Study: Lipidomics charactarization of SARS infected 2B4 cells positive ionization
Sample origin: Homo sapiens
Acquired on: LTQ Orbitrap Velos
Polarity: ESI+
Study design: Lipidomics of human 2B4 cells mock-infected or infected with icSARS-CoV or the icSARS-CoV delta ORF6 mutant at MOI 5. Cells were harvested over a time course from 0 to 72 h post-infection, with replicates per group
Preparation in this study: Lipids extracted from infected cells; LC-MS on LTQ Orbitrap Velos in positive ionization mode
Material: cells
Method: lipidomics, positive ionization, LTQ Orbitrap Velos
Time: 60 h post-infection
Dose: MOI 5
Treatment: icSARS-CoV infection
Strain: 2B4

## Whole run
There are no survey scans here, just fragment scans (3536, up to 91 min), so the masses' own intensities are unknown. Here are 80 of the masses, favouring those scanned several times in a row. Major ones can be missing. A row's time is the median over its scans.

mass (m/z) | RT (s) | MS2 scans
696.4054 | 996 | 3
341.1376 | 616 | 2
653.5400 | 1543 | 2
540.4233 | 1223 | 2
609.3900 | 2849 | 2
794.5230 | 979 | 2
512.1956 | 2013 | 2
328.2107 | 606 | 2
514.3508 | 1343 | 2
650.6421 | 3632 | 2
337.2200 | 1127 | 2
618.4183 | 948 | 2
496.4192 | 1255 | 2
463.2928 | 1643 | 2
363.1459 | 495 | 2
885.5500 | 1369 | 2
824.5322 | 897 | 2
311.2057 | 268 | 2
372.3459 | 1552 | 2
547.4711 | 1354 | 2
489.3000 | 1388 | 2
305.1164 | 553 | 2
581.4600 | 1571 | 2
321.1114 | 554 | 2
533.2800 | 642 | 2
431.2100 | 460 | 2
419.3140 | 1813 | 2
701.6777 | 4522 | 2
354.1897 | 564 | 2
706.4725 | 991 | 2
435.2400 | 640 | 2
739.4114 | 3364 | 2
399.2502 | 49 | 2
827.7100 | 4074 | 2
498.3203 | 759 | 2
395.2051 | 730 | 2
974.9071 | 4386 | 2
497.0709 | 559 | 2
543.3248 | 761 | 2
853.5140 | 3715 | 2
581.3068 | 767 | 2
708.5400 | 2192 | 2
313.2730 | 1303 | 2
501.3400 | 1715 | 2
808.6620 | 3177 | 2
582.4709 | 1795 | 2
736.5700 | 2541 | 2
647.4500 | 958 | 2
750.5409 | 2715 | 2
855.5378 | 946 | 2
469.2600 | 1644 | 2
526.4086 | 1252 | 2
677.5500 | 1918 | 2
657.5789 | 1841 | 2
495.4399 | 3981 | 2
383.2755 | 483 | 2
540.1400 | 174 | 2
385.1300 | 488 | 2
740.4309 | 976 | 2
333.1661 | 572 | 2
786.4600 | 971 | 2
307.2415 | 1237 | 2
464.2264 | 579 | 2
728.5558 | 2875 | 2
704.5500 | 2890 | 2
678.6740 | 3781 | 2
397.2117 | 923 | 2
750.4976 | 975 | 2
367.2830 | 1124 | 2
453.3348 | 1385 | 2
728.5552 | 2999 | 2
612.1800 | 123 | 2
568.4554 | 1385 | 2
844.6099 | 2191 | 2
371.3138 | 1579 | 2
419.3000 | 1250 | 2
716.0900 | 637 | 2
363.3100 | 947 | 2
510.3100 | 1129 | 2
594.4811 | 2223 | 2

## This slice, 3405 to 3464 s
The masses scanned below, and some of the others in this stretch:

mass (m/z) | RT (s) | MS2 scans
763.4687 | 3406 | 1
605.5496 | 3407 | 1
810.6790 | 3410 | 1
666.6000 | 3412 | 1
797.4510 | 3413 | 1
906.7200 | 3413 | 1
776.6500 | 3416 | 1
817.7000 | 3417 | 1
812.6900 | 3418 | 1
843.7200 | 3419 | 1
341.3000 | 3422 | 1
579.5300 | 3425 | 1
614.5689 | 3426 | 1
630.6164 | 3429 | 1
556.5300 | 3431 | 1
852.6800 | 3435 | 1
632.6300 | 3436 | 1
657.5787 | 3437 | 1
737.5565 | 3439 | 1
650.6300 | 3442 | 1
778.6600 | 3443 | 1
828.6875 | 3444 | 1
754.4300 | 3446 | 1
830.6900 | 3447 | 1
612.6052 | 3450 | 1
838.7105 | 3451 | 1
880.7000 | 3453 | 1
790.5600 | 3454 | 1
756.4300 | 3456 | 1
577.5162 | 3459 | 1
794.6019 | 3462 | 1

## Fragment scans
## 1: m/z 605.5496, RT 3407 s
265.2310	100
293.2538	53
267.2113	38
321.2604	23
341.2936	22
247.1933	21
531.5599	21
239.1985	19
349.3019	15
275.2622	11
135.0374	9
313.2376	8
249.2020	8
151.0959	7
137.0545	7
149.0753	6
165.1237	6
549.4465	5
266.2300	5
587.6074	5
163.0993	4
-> Ion formula probably C39H73O4+. A better scan would help confirm this.

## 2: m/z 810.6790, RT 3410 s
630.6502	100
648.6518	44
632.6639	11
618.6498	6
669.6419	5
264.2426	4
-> A weak lead: HexCer 42:2;O2, C48H91NO8, [M+H]+. A better scan would help confirm this. Confidence 0.67.

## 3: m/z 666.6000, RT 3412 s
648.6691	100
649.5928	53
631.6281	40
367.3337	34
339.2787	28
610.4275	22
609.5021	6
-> Ion formula probably C41H80NO5+. A better scan would help confirm this. Much of the strong signal is not assigned to this ion.

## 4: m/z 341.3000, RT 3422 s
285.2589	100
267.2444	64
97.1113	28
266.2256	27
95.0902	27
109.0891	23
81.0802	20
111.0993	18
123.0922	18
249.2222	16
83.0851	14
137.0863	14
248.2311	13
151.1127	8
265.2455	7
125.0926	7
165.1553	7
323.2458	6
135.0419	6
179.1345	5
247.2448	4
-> By mass alone: 123.0922 C7H11N2+, 83.0851 C6H11+. No confident formula. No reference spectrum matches.

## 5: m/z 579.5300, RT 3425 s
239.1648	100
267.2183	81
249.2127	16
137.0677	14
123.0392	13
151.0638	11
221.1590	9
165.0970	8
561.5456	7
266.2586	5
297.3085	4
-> Ion formula C37H71O4+; adduct and structure open. A better scan would help confirm this.

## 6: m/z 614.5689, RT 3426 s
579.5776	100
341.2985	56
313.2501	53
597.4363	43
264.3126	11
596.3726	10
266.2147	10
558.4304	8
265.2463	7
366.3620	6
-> Ion formula probably C37H76NO5+. A better scan would help confirm this.

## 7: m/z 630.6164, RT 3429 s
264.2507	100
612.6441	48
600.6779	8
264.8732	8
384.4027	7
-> Ion formula probably C42H80NO2+. A better scan would help confirm this. Much of the strong signal is not assigned to this ion.

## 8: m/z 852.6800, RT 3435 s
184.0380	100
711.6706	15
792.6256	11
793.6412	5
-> Likely formula C50H94NO7P ([M+H]+, ion C50H95NO7P+). Confidence 0.87. Likely class: Glycerophospholipids. A better scan would help confirm this.

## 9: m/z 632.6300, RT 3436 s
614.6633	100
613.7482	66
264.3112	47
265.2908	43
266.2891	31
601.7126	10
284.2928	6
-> Ion formula C42H82NO2+; adduct and structure open. A better scan would help confirm this. Much of the strong signal is not assigned to this ion.

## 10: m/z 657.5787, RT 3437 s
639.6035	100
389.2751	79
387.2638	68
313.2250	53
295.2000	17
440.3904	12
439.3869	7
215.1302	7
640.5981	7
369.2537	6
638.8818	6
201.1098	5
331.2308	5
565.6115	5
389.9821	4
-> Ion formula C43H77O4+; adduct and structure open. A better scan would help confirm this. Much of the strong signal is not assigned to this ion.

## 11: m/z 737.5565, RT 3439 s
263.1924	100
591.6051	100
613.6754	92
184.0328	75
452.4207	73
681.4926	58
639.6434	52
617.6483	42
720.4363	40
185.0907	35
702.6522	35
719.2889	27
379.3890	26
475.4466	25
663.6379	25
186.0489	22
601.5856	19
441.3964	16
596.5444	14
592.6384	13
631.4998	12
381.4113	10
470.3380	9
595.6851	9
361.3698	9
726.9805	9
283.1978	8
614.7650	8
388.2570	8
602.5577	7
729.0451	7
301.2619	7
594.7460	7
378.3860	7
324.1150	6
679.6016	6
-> Precursor loses C4H8 to 681.4926. Ion formula probably C42H78N2O6P+. A better scan would help confirm this.

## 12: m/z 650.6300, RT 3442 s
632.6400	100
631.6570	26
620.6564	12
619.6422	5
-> Likely inorganic or metal-containing ion. Confidence 0.80.

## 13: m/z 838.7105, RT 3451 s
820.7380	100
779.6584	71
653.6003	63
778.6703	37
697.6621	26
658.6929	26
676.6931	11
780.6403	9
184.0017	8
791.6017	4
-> Ion formula probably C50H96NO8+. A better scan would help confirm this.

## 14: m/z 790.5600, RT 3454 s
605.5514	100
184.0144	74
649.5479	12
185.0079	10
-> Peaks explained: 605.5514 C39H73O4+, 185.0079 C7H5O6+, 184.0144 C7H7NO3P+. Level 3: PS 36:1 | C42H80NO10P | [M+H]+. Only the total of carbons and double bonds is known.

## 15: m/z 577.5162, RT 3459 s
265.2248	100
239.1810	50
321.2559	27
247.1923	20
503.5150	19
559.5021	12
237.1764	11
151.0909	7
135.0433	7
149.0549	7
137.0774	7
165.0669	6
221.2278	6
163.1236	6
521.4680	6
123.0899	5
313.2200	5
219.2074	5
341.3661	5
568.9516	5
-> Precursor loses C2H2O3 to 503.5150. Ion formula C37H69O4+; adduct and structure open. A better scan would help confirm this.

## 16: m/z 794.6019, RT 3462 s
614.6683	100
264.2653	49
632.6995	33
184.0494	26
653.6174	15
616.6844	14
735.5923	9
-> Ion formula C46H85NO7P+; adduct and structure open. A better scan would help confirm this. Much of the strong signal is not assigned to this ion.

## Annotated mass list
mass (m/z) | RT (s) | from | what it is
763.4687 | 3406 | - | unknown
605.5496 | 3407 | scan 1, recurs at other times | tentatively C39H73O4+ (perhaps background, or a peak's tail)
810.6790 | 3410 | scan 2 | tentatively HexCer 42:2;O2, C48H91NO8 [M+H]+
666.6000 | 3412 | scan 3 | tentatively C41H80NO5+ (the spectrum may be mixed)
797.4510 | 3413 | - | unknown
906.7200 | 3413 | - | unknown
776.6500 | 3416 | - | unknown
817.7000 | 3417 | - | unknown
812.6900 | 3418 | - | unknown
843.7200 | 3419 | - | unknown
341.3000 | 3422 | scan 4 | unknown
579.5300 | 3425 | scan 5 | probably C37H71O4+
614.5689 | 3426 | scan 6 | tentatively C37H76NO5+
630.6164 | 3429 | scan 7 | tentatively C42H80NO2+ (the spectrum may be mixed)
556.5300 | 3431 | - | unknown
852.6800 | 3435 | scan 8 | probably C50H94NO7P [M+H]+
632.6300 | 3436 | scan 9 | probably C42H82NO2+ (the spectrum may be mixed)
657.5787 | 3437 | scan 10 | probably C43H77O4+ (the spectrum may be mixed)
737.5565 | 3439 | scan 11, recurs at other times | tentatively C42H78N2O6P+ (perhaps background, or a peak's tail)
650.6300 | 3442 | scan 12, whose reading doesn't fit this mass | unknown
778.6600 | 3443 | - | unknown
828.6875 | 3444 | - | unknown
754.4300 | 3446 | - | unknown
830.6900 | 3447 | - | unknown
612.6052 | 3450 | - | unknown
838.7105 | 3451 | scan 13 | tentatively C50H96NO8+
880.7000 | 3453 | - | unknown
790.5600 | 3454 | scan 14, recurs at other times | PS 36:1, C42H80NO10P [M+H]+ (perhaps background, or a peak's tail)
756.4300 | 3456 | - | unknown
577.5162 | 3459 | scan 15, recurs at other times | probably C37H69O4+ (perhaps background, or a peak's tail)
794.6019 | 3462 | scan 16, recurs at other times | probably C46H85NO7P+ (the spectrum may be mixed) (perhaps background, or a peak's tail)